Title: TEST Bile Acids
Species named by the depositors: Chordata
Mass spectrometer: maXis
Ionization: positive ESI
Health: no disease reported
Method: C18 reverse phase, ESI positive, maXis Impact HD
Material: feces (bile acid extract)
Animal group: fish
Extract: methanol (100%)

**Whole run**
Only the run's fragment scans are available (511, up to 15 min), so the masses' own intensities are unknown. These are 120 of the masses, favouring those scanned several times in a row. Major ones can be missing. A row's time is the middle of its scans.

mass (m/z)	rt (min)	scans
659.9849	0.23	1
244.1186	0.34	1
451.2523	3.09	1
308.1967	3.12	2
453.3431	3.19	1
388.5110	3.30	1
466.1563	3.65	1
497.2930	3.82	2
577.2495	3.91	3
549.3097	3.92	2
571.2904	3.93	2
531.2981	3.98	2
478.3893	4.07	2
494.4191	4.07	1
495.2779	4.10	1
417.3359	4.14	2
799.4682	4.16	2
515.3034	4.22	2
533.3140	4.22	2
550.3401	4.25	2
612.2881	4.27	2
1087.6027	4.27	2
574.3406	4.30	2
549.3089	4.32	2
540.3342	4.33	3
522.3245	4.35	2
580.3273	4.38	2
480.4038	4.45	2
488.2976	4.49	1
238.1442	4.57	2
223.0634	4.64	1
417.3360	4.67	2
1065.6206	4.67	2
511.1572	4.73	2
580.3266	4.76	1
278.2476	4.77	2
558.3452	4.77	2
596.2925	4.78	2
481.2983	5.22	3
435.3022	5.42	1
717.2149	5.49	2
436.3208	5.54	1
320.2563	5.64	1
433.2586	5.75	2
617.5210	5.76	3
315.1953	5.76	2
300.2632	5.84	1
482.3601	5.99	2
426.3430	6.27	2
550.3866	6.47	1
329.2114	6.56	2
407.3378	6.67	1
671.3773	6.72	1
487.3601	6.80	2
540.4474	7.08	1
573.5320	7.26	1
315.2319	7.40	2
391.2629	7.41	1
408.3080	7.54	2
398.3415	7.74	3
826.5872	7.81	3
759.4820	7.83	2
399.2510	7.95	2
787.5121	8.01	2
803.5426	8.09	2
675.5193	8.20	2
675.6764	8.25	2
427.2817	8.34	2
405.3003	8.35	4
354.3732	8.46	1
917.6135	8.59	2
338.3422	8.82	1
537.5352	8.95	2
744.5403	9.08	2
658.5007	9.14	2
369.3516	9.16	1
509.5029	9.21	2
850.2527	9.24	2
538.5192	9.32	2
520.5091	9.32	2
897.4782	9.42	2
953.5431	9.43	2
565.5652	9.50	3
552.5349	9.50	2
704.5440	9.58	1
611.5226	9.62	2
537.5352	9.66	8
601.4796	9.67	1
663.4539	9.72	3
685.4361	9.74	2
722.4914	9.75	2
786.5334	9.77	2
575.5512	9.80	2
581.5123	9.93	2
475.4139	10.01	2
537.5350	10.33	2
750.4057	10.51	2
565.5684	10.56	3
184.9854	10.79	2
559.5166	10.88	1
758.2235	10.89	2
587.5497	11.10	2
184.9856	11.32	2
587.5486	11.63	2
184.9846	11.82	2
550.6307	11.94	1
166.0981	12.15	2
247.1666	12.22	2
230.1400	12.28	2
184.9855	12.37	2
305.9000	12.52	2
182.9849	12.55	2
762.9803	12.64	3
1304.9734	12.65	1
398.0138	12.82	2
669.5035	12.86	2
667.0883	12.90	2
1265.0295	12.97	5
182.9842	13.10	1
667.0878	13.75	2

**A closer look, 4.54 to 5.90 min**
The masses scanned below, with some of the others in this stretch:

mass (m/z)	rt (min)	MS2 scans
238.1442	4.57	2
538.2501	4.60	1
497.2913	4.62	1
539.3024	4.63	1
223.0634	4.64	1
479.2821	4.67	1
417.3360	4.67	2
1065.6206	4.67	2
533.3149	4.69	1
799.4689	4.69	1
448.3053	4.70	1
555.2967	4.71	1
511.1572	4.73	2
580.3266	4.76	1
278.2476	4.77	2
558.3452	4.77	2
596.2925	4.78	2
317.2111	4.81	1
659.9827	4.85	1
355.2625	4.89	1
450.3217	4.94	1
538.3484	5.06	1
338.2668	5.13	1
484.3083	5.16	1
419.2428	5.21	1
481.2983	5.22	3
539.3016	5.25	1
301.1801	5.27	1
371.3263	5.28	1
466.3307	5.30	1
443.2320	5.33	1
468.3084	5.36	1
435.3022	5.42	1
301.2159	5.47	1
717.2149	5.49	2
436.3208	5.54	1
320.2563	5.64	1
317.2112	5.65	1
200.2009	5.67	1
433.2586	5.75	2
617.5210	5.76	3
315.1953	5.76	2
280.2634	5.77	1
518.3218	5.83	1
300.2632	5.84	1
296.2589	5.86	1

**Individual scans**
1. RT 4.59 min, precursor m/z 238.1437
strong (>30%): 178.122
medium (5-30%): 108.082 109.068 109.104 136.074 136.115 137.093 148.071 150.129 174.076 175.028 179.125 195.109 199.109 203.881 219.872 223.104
Composition C13H20NO3+; not identified further. This scan alone may not settle the call.

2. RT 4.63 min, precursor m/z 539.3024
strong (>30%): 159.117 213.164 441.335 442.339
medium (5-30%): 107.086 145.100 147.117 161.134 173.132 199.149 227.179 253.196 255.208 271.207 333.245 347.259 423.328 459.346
Fragment formulas: 459.346 C29H47O4+, 441.335 C29H45O3+, 213.164 C16H21+, 173.132 C13H17+, 159.117 C12H15+, 147.117 C11H15+. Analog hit: CARP toxin | CC(CCCC(CO)COS(=O)(=O)O)C1CCC2C3C(O)CC4CC(O)CCC4(C)C3CC(O)C12C | [M+H-2H2O]+ | delta +42.0106 | +C2H2O. Ion formula C29H47O7S+. The formula is firmer than the structure.

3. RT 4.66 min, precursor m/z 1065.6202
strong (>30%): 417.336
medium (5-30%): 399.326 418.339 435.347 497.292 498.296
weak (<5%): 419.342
Fragments: 435.347 C27H47O4+, 417.336 C27H45O3+, 399.326 C27H43O2+. Composition C54H97O16S2+; not identified further. Estimated probability 1.00. Likely class: Steroids and steroid derivatives.
Candidates for C27H48O8S [2M+H]+, with the chance of each: 5b-Cyprinol sulfate, CC(CCCC(CO)COS(=O)(=O)O)C1CCC2C3C(O)CC4CC(O)CCC4(C)C3CC(O)C12C: 0.24; CC(CCCC(CO)COS(=O)(=O)O)C1CCC2C3C(O)CC4CC(O)CCC4(C)C3C(O)CC12C: 0.07; CC(CCCC(C)(O)COS(=O)(=O)O)C1CCC2C3C(O)CC4CC(O)CCC4(C)C3CC(O)C12C: 0.03; something else: 0.66

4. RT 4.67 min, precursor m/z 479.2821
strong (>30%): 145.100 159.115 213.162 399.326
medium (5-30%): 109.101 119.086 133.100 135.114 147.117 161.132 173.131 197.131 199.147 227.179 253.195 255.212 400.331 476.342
Tentative composition C27H43O5S+. This scan alone may not settle the call.

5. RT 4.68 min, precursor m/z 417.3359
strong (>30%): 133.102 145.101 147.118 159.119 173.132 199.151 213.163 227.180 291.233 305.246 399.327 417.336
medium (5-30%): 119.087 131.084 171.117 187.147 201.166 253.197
Assigned product ions: 399.327 C27H43O2+, 145.101 C11H13+. The ion is best explained as C27H45O3+.

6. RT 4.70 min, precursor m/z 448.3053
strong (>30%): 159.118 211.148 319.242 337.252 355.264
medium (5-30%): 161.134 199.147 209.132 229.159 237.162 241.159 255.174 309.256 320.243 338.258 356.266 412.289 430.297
Peaks explained: 430.297 C26H40NO4+, 355.264 C24H35O2+, 337.252 C24H33O+, 319.242 C24H31+, 211.148 C16H19+, 159.118 C12H15+. Composition C26H42NO5+; not identified further. Estimated probability 1.00. Likely class: Steroids and steroid derivatives.

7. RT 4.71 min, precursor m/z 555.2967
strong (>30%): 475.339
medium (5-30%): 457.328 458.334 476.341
Assigned product ions: 475.339 C27H48NaO5+, 457.328 C27H46NaO4+. Ion C27H48NaO8S+, likely [M+Na]+ of C27H48O8S; structure open. Estimated probability 0.99.

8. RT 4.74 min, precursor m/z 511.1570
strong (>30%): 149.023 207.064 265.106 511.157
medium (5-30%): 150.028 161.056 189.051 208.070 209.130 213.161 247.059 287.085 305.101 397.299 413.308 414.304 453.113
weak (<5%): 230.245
Fragments: 265.106 C14H17O5+, 247.059 C13H11O5+, 207.064 C11H11O4+, 149.023 C8H5O3+. Ion C25H28NaO10+, likely [M+Na]+ of C25H28O10; structure open. Estimated probability 0.94.
Candidates for C25H28O10 [M+Na]+, with the chance of each: CC(O)COC(=O)c1ccc(C(=O)OCC(C)OC(=O)c2ccc(C(=O)OCC(C)O)cc2)cc1: 0.25; CC(O)COC(=O)c1ccccc1C(=O)OCC(C)OC(=O)c1ccccc1C(=O)OCC(C)O (in silico): 0.06; something else: 0.69

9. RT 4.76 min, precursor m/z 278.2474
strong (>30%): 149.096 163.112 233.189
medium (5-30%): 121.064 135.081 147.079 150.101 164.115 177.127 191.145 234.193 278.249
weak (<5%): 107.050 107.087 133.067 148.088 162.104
Fragment formulas: 177.127 C12H17O+, 163.112 C11H15O+, 149.096 C10H13O+. Composition C18H32NO+; not identified further. Estimated probability 0.99.

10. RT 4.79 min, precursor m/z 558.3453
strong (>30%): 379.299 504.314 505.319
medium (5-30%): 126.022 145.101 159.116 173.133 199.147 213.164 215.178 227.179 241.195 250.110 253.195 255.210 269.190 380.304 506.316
Fragments: 504.314 C29H46NO4S+, 379.299 C27H39O+. Tentatively CC(CCCC(C)C1CCC2C3C(O)CC4CC(O)CCC4(C)C3CC(O)C12C)C(=O)NCCS(=O)(=O)O or a related isomer (C29H51NO7S, [M+H]+). Estimated probability 0.51. Likely class: Steroids and steroid derivatives.
Candidates for C29H51NO7S [M+H]+, with the chance of each: CC(CCCC(C)C1CCC2C3C(O)CC4CC(O)CCC4(C)C3CC(O)C12C)C(=O)NCCS(=O)(=O)O: 0.27; CC(CCCC(C)C1C(O)CC2C3C(O)CC4CC(O)CCC4(C)C3CCC21C)C(=O)NCCS(=O)(=O)O (in silico): 0.06; CC(CCCC(C)C1CCC2C3C(O)CC4CC(O)CC(O)C4(C)C3CCC12C)C(=O)NCCS(=O)(=O)O: 0.05; something else: 0.62

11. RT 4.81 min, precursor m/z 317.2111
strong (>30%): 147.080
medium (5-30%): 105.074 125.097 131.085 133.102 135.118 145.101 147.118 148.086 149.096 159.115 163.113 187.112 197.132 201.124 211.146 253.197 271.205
Assigned ions: 271.205 C19H27O+, 197.132 C15H17+, 187.112 C13H15O+, 149.096 C10H13O+, 147.118 C11H15+, 147.080 C10H11O+. Composition C20H29O3+; not identified further. Estimated probability 1.00.

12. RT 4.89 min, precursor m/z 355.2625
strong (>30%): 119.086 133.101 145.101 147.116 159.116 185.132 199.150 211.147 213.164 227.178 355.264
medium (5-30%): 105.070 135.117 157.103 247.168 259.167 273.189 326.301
Fragment formulas: 213.164 C16H21+, 185.132 C14H17+, 133.101 C10H13+. Composition C24H35O2+; not identified further.

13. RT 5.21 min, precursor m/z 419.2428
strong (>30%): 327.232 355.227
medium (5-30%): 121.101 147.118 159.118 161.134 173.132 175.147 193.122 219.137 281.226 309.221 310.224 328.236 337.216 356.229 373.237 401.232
Peaks explained: 355.227 C23H31O3+, 327.232 C22H31O2+. [M+H]+ of C24H34O6; best candidate, uncertain: CC(C)C1=CC23CCC4C(C)(C(=O)O)CCCC4(C)C2CC1C(C(=O)O)C3C(=O)O. Estimated probability 0.56.
Candidates for C24H34O6 [M+H]+, with the chance of each: CC(C)C1=CC23CCC4C(C)(C(=O)O)CCCC4(C)C2CC1C(C(=O)O)C3C(=O)O: 0.56; CC(C)C12C=C3C(CC4C(C)(C(=O)O)CCCC4(C)C3CC1)C(C(=O)O)C2C(=O)O: 0.07; CC(C)C1=CC23CCC4C(C)(C(=O)O)CCCC4(C)C2CC1C(OC=O)C3OC=O: 0.05; CC(C)C1=CC23CCC4C(C)(C(=O)O)CCCC4(C)C2CC1C(OC=O)C3C(=O)O: 0.05; something else: 0.27

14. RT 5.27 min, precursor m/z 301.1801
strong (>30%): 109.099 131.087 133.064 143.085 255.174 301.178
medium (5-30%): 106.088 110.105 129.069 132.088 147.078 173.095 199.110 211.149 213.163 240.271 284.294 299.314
Tentative composition C19H25O3+. The call may need more than this one scan.

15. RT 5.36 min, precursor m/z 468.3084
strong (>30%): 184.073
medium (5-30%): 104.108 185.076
Fragments: 184.073 C5H15NO4P+, 104.108 C5H14NO+. lysophosphatidylcholine; LPC 14:0; C22H46NO7P; [M+H]+.

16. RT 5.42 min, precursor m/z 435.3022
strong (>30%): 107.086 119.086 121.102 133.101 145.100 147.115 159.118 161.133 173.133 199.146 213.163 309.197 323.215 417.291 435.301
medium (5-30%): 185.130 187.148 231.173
Precursor loses H2O to 417.291. Fragments with one fitting formula: 173.133 C13H17+, 133.101 C10H13+, 107.086 C8H11+.

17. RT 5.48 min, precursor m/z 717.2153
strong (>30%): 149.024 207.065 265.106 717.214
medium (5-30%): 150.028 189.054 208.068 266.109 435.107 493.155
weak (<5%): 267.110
Peaks explained: 265.106 C14H17O5+, 207.065 C11H11O4+, 149.024 C8H5O3+. Tentative composition C36H38NaO14+. Estimated probability 0.66. Likely class: Carboxylic acids and derivatives.
Candidates for C36H38O14 [M+Na]+, with the chance of each: CC(O)COC(=O)c1ccc(C(=O)OCC(C)OC(=O)c2ccc(C(=O)OCC(C)OC(=O)c3ccc(C(=O)OCC(C)O)cc3)cc2)cc1: 0.13; CC(O)COC(=O)c1ccccc1C(=O)OCC(C)OC(=O)c1ccccc1C(=O)OC(C)COC(=O)c1ccccc1C(=O)OCC(C)O (in silico): 0.06; CC(O)COC(=O)c1ccccc1C(=O)OC(C)COC(=O)c1ccccc1C(=O)OCC(C)OC(=O)c1ccccc1C(=O)OCC(C)O (in silico): 0.03; something else: 0.78

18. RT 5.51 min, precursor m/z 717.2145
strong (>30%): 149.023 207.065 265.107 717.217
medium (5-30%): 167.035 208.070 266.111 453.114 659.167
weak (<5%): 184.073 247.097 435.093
Fragments: 453.114 C22H22NaO9+, 265.107 C14H17O5+, 207.065 C11H11O4+, 149.023 C8H5O3+. Tentative composition C36H38NaO14+. Estimated probability 0.66. Likely class: Carboxylic acids and derivatives.
Candidates for C36H38O14 [M+Na]+, with the chance of each: CC(O)COC(=O)c1ccc(C(=O)OCC(C)OC(=O)c2ccc(C(=O)OCC(C)OC(=O)c3ccc(C(=O)OCC(C)O)cc3)cc2)cc1: 0.13; CC(O)COC(=O)c1ccccc1C(=O)OCC(C)OC(=O)c1ccccc1C(=O)OC(C)COC(=O)c1ccccc1C(=O)OCC(C)O (in silico): 0.06; CC(O)COC(=O)c1ccccc1C(=O)OC(C)COC(=O)c1ccccc1C(=O)OCC(C)OC(=O)c1ccccc1C(=O)OCC(C)O (in silico): 0.03; something else: 0.78

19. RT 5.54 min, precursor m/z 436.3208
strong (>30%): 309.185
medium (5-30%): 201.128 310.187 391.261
Fragment formulas: 309.185 C21H25O2+, 201.128 C14H17O+. Tentative composition C29H42NO2+. Estimated probability 0.54.

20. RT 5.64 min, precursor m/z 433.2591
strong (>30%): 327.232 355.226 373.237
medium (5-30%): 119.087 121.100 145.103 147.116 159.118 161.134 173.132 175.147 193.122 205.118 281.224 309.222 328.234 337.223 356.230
Tentative composition C25H37O6+. The call may need more than this one scan. Estimated probability 0.70.
Candidates for C25H36O6 [M+H]+, with the chance of each: Oleandrigenin, CC(=O)OC1CC2(O)C3CCC4CC(O)CCC4(C)C3CCC2(C)C1C1=CC(=O)OC1: 0.13; CC(=O)OC1CCC2(C)C(CCC3C2CC(O)C2(C)C(C4=CC(=O)OC4)CCC32O)C1: 0.03; CC(=O)OC1CCC2(C)C(CCC3C2CCC2(C)C(O)(C4=CC(=O)OC4)CCC32O)C1: 0.03; something else: 0.81

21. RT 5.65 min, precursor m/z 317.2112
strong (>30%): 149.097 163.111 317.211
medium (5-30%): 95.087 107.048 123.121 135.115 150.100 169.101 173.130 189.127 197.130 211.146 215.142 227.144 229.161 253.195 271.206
Assigned product ions: 253.195 C19H25+, 163.111 C11H15O+, 149.097 C10H13O+. Ion C20H29O3+, likely [M+H]+ of C20H28O3; structure open. Estimated probability 0.93. Likely class: Prenol lipids.
Candidates for C20H28O3 [M+H]+, with the chance of each: CC(C)C1C=CC2=C(CCC3C(C)(C(=O)O)CCCC23C)C1=O: 0.44; C=CC1(C)CC2CCC3C(C)(C(=O)O)CCCC3(C)C2=CC1=O: 0.13; CC(C)C1=CC2=CCC3C(C)(C(=O)O)CCCC3(C)C2CC1=O: 0.11; C=C1C(=O)C23CCC1CC2C1(C)CCCC(C)(C(=O)O)C1CC3: 0.07; CC1=CC23CCC4C(C)(C(=O)O)CCCC4(C)C2CC1C(=O)C3: 0.04; something else: 0.21

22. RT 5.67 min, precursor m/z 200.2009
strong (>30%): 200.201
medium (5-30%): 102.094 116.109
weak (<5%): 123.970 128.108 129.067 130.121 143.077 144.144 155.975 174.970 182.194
Composition C12H26NO+; not identified further.

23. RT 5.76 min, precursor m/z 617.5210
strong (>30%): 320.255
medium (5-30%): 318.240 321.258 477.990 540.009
Assigned ions: 320.255 C18H35NNaO2+, 318.240 C18H33NNaO2+. Composition C36H70N2NaO4+; not identified further. Estimated probability 0.96.

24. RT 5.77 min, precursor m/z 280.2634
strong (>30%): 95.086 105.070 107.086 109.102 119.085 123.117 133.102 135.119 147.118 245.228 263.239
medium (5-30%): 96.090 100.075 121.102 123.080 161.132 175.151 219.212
Formula candidates: C18H34NO+, score 0.66. If right, neutral C18H33NO, [M+H]+. If C18H34NO+: peaks explained: 133.102 C10H13+, 119.085 C9H11+, 109.102 C8H13+, 107.086 C8H11+, 105.070 C8H9+, 95.086 C7H11+.

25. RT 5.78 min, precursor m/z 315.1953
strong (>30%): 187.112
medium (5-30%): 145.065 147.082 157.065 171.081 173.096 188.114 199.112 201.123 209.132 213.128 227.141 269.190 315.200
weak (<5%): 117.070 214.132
Fragments: 213.128 C15H17O+, 209.132 C16H17+, 199.112 C14H15O+, 187.112 C13H15O+, 171.081 C12H11O+, 145.065 C10H9O+. C20H26O3, seen as [M+H]+. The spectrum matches 1,4a-dimethyl-9-oxo-7-propan-2-yl-3,4,10,10a-tetrahydro-2H-phenanthrene-1-carboxylic acid, CC(C)c1ccc2c(c1)C(=O)CC1C(C)(C(=O)O)CCCC21C (MSI level 2). Compound class: Prenol lipids.

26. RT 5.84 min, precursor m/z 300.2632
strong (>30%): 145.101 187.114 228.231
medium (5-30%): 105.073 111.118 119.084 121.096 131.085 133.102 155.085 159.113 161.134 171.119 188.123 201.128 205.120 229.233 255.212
Fragments with one fitting formula: 159.113 C7H15N2O2+.

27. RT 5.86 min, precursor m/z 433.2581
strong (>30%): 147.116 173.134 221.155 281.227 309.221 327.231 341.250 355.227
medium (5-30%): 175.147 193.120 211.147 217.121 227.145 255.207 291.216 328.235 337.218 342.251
Unknown.

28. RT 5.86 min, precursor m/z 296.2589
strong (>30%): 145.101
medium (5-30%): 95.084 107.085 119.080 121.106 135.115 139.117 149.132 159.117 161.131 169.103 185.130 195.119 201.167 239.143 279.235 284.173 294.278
Assigned ions: 159.117 C12H15+, 149.132 C11H17+, 145.101 C11H13+, 107.085 C8H11+. Composition C18H34NO2+; not identified further. Estimated probability 0.93.

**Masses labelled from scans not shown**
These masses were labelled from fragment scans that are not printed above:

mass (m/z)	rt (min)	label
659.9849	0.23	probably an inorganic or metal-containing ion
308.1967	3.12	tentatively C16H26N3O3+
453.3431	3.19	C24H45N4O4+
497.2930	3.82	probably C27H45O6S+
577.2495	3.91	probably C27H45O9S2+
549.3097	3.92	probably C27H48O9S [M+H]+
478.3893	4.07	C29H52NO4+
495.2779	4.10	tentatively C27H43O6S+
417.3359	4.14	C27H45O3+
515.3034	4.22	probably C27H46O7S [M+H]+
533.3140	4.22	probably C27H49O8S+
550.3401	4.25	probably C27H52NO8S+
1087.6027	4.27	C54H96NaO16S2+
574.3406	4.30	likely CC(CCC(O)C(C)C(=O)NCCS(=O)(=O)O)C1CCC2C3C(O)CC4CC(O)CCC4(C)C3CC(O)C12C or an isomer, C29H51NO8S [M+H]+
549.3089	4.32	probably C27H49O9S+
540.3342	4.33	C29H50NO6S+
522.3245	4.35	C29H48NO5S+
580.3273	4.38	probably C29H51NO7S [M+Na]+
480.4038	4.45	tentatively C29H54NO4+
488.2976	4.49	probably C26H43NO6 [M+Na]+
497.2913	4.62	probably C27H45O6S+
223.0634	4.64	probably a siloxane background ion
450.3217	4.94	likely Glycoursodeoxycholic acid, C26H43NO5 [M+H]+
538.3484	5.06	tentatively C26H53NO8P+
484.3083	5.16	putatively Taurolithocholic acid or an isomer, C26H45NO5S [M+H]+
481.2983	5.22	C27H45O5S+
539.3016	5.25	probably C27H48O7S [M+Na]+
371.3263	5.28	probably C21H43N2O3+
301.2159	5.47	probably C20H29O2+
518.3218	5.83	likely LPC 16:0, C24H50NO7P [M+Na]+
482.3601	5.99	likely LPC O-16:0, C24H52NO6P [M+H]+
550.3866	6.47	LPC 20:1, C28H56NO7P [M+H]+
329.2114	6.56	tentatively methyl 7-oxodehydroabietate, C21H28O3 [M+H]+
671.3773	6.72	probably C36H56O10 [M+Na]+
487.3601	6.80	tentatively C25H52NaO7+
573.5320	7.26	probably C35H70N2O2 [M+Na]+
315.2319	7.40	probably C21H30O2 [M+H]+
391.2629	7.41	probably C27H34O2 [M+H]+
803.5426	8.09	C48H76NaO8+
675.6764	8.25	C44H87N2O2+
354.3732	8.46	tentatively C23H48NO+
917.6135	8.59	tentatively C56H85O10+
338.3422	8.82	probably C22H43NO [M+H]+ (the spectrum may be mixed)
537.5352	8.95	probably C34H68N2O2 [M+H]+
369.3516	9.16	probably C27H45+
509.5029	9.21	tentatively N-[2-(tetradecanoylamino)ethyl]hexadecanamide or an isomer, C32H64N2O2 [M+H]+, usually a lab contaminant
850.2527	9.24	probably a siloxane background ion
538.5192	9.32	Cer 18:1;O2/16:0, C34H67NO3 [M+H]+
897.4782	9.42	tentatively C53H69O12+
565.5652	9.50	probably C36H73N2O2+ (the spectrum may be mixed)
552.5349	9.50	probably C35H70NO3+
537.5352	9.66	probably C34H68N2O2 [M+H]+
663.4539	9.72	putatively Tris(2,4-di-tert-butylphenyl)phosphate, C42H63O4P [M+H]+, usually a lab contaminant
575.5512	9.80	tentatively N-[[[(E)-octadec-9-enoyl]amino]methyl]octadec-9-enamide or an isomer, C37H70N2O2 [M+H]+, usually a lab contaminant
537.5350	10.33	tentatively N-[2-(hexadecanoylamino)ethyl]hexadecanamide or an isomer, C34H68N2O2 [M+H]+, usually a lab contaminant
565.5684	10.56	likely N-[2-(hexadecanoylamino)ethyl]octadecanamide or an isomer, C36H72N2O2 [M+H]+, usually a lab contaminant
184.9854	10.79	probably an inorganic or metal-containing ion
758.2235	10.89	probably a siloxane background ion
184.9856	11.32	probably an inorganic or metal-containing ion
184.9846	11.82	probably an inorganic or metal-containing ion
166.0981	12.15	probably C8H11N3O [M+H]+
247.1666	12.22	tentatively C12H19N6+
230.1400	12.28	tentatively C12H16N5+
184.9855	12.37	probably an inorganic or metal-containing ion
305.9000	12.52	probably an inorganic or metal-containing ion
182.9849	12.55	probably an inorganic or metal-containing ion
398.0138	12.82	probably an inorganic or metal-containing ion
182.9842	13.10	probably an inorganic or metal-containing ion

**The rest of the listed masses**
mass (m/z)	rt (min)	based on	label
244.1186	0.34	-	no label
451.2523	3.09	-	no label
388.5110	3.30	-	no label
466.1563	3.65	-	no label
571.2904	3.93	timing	probably [M+Na]+ of the molecule that gives 549.3097 (C27H48O9S)
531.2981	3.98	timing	probably [M+H-H2O]+ of the molecule that gives 549.3097 (C27H48O9S)
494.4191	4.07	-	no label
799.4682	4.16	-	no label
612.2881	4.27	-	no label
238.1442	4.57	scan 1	probably C13H20NO3+
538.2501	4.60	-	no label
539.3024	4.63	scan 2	C29H47O7S+
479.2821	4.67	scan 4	tentatively C27H43O5S+
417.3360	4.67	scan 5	C27H45O3+
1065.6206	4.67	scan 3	C54H97O16S2+
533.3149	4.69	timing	probably [M+H]+ of the molecule that gives 555.2967 (C27H48O8S)
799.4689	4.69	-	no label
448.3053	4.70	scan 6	C26H42NO5+
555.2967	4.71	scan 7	probably C27H48O8S [M+Na]+
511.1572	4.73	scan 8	probably C25H28O10 [M+Na]+
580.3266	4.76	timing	probably [M+Na]+ of the molecule that gives 558.3452 (C29H51NO7S)
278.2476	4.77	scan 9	C18H32NO+
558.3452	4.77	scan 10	tentatively CC(CCCC(C)C1CCC2C3C(O)CC4CC(O)CCC4(C)C3CC(O)C12C)C(=O)NCCS(=O)(=O)O or an isomer, C29H51NO7S [M+H]+
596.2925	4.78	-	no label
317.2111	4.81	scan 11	C20H29O3+
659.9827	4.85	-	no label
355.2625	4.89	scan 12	probably C24H35O2+
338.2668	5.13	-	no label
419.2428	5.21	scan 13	tentatively CC(C)C1=CC23CCC4C(C)(C(=O)O)CCCC4(C)C2CC1C(C(=O)O)C3C(=O)O, C24H34O6 [M+H]+
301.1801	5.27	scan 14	tentatively C19H25O3+
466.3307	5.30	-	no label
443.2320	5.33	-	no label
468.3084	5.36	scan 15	LPC 14:0, C22H46NO7P [M+H]+
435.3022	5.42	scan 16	no label
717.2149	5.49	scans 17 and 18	tentatively C36H38NaO14+
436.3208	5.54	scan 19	tentatively C29H42NO2+
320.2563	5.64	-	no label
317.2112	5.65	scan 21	probably C20H28O3 [M+H]+
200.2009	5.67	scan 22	probably C12H26NO+
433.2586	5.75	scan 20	tentatively C25H37O6+
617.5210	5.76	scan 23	C36H70N2NaO4+
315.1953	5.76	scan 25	putatively 1,4a-dimethyl-9-oxo-7-propan-2-yl-3,4,10,10a-tetrahydro-2H-phenanthrene-1-carboxylic acid, C20H26O3 [M+H]+
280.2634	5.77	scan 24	no label
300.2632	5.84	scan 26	no label
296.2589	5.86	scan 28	C18H34NO2+
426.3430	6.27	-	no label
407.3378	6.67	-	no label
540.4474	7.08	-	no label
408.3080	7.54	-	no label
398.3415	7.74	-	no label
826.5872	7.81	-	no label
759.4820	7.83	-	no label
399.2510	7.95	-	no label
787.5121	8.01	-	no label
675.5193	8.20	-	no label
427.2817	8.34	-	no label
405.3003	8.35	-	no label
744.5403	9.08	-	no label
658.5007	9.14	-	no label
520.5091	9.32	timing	probably [M+H-H2O]+ of the molecule that gives 538.5192 (Cer 18:1;O2/16:0)
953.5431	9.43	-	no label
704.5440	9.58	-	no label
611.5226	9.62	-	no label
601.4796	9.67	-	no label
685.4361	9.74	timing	probably [M+Na]+ of the molecule that gives 663.4539 (putatively Tris(2,4-di-tert-butylphenyl)phosphate), usually a lab contaminant
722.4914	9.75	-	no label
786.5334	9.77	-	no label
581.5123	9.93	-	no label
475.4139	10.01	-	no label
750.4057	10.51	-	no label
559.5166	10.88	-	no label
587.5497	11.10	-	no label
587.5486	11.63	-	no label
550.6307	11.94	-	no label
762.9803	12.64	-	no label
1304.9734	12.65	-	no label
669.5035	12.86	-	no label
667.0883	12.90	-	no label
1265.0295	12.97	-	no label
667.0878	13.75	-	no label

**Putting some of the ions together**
- At 3.92 min, 3 masses probably come from one molecule, C27H48O9S: 549.3097 [M+H]+, 571.2904 [M+Na]+ and 531.2981 [M+H-H2O]+.
- At 4.71 min, 2 masses probably come from one molecule, C27H48O8S: 555.2967 [M+Na]+ and 533.3149 [M+H]+.
- At 4.77 min, 2 masses probably come from one molecule, tentatively CC(CCCC(C)C1CCC2C3C(O)CC4CC(O)CCC4(C)C3CC(O)C12C)C(=O)NCCS(=O)(=O)O or an isomer (C29H51NO7S): 558.3452 [M+H]+ and 580.3266 [M+Na]+.
- At 9.32 min, 2 masses probably come from one molecule, Cer 18:1;O2/16:0 (C34H67NO3): 538.5192 [M+H]+ and 520.5091 [M+H-H2O]+.
- At 9.72 min, 2 masses probably come from one molecule, putatively Tris(2,4-di-tert-butylphenyl)phosphate (C42H63O4P), usually a lab contaminant: 663.4539 [M+H]+ and 685.4361 [M+Na]+.